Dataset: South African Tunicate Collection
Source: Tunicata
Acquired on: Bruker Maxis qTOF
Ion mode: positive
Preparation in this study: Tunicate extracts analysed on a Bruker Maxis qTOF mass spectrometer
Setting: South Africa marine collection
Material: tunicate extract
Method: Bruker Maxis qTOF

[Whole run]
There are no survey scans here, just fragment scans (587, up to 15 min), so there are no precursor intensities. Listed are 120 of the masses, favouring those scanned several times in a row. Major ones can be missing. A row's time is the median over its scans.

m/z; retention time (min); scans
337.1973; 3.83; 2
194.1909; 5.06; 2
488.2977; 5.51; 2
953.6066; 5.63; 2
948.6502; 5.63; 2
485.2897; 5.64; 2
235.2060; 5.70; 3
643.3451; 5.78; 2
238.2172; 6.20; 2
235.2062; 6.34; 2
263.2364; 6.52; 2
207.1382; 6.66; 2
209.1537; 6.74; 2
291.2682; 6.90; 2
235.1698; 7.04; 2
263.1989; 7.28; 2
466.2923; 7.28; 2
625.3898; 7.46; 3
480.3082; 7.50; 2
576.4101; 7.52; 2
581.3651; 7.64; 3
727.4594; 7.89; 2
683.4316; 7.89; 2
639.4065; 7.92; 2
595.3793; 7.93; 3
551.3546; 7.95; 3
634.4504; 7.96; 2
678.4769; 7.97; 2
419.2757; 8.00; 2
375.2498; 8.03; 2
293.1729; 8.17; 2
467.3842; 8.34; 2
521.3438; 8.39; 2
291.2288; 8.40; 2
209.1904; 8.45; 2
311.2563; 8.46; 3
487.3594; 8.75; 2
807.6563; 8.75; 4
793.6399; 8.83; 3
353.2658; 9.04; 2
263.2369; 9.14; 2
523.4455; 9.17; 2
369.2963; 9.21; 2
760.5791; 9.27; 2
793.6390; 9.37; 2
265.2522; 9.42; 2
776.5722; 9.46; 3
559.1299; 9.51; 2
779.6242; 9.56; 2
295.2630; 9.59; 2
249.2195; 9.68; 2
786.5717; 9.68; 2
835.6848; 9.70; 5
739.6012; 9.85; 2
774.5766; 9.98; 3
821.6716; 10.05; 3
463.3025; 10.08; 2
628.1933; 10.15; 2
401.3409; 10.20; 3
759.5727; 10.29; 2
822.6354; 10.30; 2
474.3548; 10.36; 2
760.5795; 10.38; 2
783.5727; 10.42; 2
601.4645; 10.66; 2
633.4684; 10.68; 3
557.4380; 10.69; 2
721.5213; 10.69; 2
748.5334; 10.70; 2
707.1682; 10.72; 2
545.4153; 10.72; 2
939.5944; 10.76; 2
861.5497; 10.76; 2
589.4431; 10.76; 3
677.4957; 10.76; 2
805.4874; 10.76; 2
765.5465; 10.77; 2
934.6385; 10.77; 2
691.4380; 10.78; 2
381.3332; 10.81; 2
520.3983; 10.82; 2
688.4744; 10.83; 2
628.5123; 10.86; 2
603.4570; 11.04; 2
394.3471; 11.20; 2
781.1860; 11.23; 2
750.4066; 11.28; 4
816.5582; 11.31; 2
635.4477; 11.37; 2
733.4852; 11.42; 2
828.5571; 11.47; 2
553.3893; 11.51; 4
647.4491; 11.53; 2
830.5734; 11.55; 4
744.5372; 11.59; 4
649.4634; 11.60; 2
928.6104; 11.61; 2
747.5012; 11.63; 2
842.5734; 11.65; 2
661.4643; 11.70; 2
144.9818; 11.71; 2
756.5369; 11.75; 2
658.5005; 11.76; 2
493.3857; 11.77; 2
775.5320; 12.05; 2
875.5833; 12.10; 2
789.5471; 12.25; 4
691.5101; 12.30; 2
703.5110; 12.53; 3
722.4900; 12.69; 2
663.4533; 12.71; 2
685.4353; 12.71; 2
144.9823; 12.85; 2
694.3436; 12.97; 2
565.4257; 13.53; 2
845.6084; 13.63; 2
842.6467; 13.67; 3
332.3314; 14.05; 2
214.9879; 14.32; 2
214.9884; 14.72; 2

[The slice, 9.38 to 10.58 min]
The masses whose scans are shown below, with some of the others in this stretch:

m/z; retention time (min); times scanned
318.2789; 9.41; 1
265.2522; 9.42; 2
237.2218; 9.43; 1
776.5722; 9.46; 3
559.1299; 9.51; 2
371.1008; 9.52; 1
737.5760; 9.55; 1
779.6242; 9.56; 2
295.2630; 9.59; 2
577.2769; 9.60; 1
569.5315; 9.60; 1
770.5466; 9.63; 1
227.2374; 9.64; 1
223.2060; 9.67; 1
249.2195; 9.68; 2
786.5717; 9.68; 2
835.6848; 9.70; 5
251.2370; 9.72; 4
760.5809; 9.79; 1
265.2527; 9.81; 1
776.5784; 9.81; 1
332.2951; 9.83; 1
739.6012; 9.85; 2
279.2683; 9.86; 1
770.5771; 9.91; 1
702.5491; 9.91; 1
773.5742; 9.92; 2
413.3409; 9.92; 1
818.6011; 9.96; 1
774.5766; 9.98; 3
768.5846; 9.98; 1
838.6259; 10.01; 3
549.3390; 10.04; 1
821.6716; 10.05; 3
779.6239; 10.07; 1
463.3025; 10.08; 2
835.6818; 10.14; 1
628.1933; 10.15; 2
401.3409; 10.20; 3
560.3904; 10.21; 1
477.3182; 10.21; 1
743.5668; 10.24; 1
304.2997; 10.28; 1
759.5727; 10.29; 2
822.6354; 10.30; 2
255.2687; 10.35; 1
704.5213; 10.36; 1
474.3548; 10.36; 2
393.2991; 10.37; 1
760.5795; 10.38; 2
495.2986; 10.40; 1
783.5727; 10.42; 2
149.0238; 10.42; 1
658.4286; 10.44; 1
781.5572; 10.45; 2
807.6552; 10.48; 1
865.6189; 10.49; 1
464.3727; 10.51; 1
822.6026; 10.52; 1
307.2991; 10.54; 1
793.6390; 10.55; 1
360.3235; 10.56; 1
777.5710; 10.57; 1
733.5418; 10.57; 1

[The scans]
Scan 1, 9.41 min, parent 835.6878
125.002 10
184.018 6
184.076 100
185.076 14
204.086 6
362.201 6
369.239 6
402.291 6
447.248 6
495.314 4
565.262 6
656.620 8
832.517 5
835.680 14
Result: Likely formula C46H95N2O8P ([M+H]+, ion C46H96N2O8P+). Estimated probability 0.87.
Peaks: 656.620: C40H82NO5+ (C6H14NO3P lost); 204.086: C8H14NO5+; 184.076: C12H10NO+

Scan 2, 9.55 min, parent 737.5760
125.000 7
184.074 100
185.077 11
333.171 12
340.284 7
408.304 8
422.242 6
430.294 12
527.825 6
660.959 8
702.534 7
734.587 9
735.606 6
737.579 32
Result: Best ion formula, uncertain: C39H82N2O8P+. A better scan would help confirm this. Estimated probability 0.76.
Peaks: 737.579: precursor; 430.294: C19H45NO7P+; 340.284: C20H38NO3+; 184.074: C5H15NO4P+; 125.000: C2H6O4P+

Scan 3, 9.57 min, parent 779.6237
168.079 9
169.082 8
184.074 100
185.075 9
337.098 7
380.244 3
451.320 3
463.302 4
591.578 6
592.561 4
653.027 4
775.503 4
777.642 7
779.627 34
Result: Best ion formula, uncertain: C42H88N2O8P+. Estimated probability 0.58.
Peaks: 779.627: precursor; 184.074: C5H15NO4P+; 169.082: C4H13N2O5+; 168.079: C5H15NO3P+

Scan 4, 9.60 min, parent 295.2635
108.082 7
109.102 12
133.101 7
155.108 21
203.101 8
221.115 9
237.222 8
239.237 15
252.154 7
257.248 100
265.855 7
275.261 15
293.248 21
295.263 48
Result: Best ion formula, uncertain: C19H35O2+. Estimated probability 0.61.
Peaks: 295.263: precursor; 257.248: C16H33O2+ (C3H2 lost); 239.237: C16H31O+ (C3H4O lost); 237.222: C16H29O+ (C3H6O lost); 155.108: C9H15O2+ (C10H20 lost); 133.101: C10H13+; 109.102: C8H13+ (C11H22O2 lost)
Structure candidates for C19H34O2 [M+H]+, most likely first: prop-2-ynyl hexadecanoate, C#CCOC(=O)CCCCCCCCCCCCCCC, p=10%; something else, p=90%

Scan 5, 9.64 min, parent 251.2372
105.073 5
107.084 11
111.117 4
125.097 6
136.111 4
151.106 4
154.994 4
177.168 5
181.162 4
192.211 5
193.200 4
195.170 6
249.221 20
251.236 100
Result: Best ion formula, uncertain: C17H31O+.

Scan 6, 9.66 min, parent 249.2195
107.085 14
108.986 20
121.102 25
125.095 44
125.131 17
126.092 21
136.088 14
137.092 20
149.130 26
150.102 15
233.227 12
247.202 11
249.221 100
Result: Best ion formula, uncertain: C15H30NaO+. This ion alone may not settle the call.

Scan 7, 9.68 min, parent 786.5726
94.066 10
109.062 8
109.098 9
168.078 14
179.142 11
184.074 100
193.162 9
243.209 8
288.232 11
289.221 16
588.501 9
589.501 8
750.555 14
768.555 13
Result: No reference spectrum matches. Formula: undetermined. Losses from the precursor: 2 H2O to 750.555. Low-mass fragments fit 94.066 C6H8N+.

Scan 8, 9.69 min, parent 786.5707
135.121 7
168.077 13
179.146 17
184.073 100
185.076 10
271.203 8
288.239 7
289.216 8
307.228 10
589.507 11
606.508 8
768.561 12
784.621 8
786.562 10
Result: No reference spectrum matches. Formula: undetermined. Losses from the precursor: H2O to 768.561.

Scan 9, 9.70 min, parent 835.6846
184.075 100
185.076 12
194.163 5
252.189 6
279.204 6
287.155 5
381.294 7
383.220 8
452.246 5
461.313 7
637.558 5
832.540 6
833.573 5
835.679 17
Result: Likely formula C46H95N2O8P ([M+H]+, ion C46H96N2O8P+). A better scan would help confirm this. Estimated probability 0.83.
Peaks: 637.558: C36H78O6P+ (C10H18N2O2 lost)

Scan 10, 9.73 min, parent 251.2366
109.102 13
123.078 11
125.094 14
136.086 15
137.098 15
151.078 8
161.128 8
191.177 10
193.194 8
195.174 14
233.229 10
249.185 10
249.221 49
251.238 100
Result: The ion is C17H31O+.

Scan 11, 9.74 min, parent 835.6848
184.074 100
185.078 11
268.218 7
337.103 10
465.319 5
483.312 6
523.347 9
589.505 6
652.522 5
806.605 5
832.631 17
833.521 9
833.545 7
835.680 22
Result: Best ion formula, uncertain: C46H96N2O8P+. Estimated probability 0.51.
Peaks: 483.312: C23H48O8P+; 184.074: C5H15NO4P+

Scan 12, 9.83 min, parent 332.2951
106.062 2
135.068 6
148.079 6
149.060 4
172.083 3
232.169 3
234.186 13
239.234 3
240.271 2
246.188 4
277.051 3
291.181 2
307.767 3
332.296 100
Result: Best ion formula, uncertain: C22H38NO+.

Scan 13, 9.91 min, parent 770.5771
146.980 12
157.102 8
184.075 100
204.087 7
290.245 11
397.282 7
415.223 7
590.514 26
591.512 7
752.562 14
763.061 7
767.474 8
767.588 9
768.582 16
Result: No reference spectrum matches. Formula: undetermined. Losses from the precursor: C6H12O6 to 590.514. Low-mass fragments fit 157.102 C12H13+.

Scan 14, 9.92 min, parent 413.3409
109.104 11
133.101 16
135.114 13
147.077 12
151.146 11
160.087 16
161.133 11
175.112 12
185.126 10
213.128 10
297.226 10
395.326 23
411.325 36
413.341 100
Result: Best ion formula, uncertain: C28H45O2+.

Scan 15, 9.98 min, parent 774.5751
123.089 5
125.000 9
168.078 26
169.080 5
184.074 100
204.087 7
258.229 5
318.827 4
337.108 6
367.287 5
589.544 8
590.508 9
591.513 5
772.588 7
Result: Tentatively the lipid PC O-38:6 (C46H82NO7P, [M+H-H2O]+). Estimated probability 0.62.
Peaks: 184.074: C5H15NO4P+; 168.078: C5H15NO3P+; 125.000: C2H6O4P+

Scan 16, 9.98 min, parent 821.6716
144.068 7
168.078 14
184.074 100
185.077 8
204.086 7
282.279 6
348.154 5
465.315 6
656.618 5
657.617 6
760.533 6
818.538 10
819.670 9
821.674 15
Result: Best ion formula, uncertain: C45H94N2O8P+. Estimated probability 0.75.
Peaks: 821.674: precursor; 656.618: C40H82NO5+ (C5H12NO3P lost); 282.279: C18H36NO+; 204.086: C8H14NO5+; 184.074: C5H15NO4P+; 168.078: C5H15NO3P+

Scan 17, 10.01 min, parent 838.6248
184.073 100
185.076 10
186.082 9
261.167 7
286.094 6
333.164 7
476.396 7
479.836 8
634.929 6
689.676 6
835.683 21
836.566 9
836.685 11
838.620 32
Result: Tentatively the lipid PC 40:4 (C48H88NO8P, [M+H]+). Estimated probability 0.58.
Peaks: 689.676: C46H89O3+ (C2NO5P lost); 184.073: C5H15NO4P+

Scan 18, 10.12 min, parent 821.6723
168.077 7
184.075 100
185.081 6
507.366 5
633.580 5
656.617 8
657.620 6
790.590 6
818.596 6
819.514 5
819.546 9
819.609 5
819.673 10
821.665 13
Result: Best ion formula, uncertain: C45H94N2O8P+. Estimated probability 0.75. Class: Glycerophospholipids.
Peaks: 184.075: C12H10NO+; 168.077: C5H15NO3P+

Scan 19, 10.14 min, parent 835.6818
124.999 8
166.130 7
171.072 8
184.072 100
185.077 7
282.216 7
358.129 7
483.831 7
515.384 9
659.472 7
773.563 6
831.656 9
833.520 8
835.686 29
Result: Best ion formula, uncertain: C46H96N2O8P+. A better scan would help confirm this. Estimated probability 0.80.
Peaks: 835.686: precursor; 515.384: C24H56N2O7P+; 184.072: C5H15NO4P+

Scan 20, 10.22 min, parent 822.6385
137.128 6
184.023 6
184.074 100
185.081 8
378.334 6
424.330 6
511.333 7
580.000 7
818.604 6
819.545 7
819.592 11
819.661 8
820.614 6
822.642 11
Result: Lipid: PC O-40:5 (C48H88NO7P, [M+H]+).
Peaks: 822.642: precursor; 378.334: C24H44NO2+; 185.081: C9H13O4+; 184.074: C5H15NO4P+

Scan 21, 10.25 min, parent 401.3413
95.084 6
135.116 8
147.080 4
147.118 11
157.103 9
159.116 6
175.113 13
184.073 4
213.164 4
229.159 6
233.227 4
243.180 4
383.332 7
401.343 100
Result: The ion is best explained as C27H45O2+.
Peaks: 401.343: precursor; 383.332: C27H43O+ (H2O lost); 233.227: C17H29+ (C10H16O2 lost); 229.159: C16H21O+ (C11H24O lost); 213.164: C16H21+ (C11H24O2 lost); 175.113: C12H15O+; 159.116: C12H15+; 157.103: C12H13+; 147.118: C11H15+; 147.080: C10H11O+; 135.116: C10H15+

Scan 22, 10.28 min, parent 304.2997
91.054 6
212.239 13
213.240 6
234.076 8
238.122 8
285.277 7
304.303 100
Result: The ion is C21H38N+.

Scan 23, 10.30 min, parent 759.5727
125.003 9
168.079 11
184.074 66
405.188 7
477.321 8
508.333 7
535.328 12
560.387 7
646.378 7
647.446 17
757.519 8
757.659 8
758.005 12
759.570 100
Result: Probably PC 34:2, C42H80NO8P, as [M+H]+. The selected precursor is its M+1 isotope peak. Estimated probability 0.77.

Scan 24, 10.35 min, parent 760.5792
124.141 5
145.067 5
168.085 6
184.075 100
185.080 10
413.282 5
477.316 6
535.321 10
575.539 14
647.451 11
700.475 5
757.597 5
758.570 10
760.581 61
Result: Likely formula C42H82NO8P ([M+H]+, ion C42H83NO8P+). Estimated probability 0.75. Class: Glycerophospholipids.
Peaks: 760.581: precursor; 575.539: C38H71O3+ (C4H12NO5P lost)

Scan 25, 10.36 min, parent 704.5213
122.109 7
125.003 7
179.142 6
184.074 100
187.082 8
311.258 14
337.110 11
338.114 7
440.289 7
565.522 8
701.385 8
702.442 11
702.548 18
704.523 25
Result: [M+H]+ of PC 30:1, C38H74NO8P (rule-based lipid annotation). Only the total of carbons and double bonds is known.
Peaks: 704.523: precursor; 565.522: C36H69O4+ (C2H6NO4P lost); 311.258: C19H35O3+; 184.074: C5H15NO4P+; 179.142: C12H19O+

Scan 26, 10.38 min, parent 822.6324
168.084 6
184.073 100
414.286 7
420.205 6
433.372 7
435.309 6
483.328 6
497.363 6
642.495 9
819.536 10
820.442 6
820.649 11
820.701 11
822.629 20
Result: Lipid: PC O-40:5 (C48H88NO7P, [M+H]+).
Peaks: 822.629: precursor; 497.363: C25H54O7P+; 483.328: C27H48O5P+; 184.073: C5H15NO4P+

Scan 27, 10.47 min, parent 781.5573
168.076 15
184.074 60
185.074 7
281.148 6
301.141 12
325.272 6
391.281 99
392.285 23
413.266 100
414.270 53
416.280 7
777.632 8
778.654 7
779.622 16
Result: Best ion formula, uncertain: C44H79NO8P+. Estimated probability 0.89. Class: Glycerophospholipids. The selected precursor is its M+1 isotope peak.

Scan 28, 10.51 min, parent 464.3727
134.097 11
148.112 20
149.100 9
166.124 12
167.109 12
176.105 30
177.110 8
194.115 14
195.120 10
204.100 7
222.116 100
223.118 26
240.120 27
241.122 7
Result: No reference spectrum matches. Formula: undetermined. Low-mass fragments fit 166.124 C10H16NO+, 148.112 C10H14N+, 134.097 C9H12N+.

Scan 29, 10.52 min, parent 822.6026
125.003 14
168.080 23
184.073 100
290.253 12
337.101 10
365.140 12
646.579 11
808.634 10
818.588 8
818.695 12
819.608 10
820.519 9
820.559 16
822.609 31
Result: Best ion formula, uncertain: C47H85NO8P+. Estimated probability 0.83. Class: Glycerophospholipids.
Peaks: 822.609: precursor; 646.579: C41H76NO4+ (C6H9O4P lost); 184.073: C5H15NO4P+; 168.080: C5H15NO3P+

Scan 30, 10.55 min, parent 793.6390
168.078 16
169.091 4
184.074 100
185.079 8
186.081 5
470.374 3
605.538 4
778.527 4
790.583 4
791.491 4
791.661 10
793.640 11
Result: Best ion formula, uncertain: C43H90N2O8P+. Estimated probability 0.65.
Peaks: 793.640: precursor; 184.074: C5H15NO4P+; 168.078: C5H15NO3P+

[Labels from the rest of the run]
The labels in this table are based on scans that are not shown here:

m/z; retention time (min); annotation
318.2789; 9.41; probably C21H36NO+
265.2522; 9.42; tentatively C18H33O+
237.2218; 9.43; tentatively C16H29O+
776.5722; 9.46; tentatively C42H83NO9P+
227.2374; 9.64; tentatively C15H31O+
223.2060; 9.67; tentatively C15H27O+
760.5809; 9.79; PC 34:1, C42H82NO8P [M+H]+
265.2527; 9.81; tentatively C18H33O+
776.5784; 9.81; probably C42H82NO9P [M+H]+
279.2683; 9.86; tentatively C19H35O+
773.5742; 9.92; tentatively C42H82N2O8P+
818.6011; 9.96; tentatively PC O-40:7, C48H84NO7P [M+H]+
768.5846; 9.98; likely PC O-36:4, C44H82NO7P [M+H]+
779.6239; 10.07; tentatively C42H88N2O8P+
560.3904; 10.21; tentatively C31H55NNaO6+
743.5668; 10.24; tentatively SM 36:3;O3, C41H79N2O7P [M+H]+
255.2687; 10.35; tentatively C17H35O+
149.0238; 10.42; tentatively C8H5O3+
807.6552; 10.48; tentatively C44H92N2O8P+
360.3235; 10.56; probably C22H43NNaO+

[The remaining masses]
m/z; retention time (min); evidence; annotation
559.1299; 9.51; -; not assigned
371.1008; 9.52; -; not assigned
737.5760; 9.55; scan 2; tentatively C39H82N2O8P+
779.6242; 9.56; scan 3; tentatively C42H88N2O8P+
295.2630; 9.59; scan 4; tentatively C19H35O2+
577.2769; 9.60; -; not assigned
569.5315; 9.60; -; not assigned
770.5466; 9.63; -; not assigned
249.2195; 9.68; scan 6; tentatively C15H30NaO+
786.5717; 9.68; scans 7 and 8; not assigned
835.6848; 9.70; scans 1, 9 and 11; probably C46H95N2O8P [M+H]+
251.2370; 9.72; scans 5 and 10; tentatively C17H31O+
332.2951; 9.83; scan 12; tentatively C22H38NO+
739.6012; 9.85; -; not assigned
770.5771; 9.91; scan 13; not assigned
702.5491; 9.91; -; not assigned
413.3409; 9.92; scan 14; tentatively C28H45O2+
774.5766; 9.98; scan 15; tentatively PC O-38:6, C46H82NO7P [M+H-H2O]+
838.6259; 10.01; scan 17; tentatively PC 40:4, C48H88NO8P [M+H]+
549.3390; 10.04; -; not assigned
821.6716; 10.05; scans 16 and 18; tentatively C45H94N2O8P+
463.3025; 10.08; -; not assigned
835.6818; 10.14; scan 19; tentatively C46H96N2O8P+
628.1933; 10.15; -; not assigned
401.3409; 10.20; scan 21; C27H45O2+
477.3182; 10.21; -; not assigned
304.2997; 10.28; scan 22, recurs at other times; probably C21H38N+ (perhaps background, or a peak's tail)
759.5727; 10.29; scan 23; perhaps an isotope peak of C42H81NO8P+
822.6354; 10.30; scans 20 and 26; PC O-40:5, C48H88NO7P [M+H]+
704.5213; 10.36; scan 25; PC 30:1, C38H74NO8P [M+H]+
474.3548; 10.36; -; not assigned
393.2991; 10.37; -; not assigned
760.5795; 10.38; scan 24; probably C42H82NO8P [M+H]+
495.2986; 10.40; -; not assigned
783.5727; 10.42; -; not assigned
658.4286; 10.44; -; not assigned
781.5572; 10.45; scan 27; perhaps an isotope peak of C44H79NO8P+
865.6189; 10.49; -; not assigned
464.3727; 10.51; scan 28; not assigned
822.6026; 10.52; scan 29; tentatively C47H85NO8P+
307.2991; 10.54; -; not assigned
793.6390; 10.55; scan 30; tentatively C43H90N2O8P+
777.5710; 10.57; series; likely a PEG-type polymer or detergent, in a series with steps of C2H4O
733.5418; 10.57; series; likely a PEG-type polymer or detergent, in a series with steps of C2H4O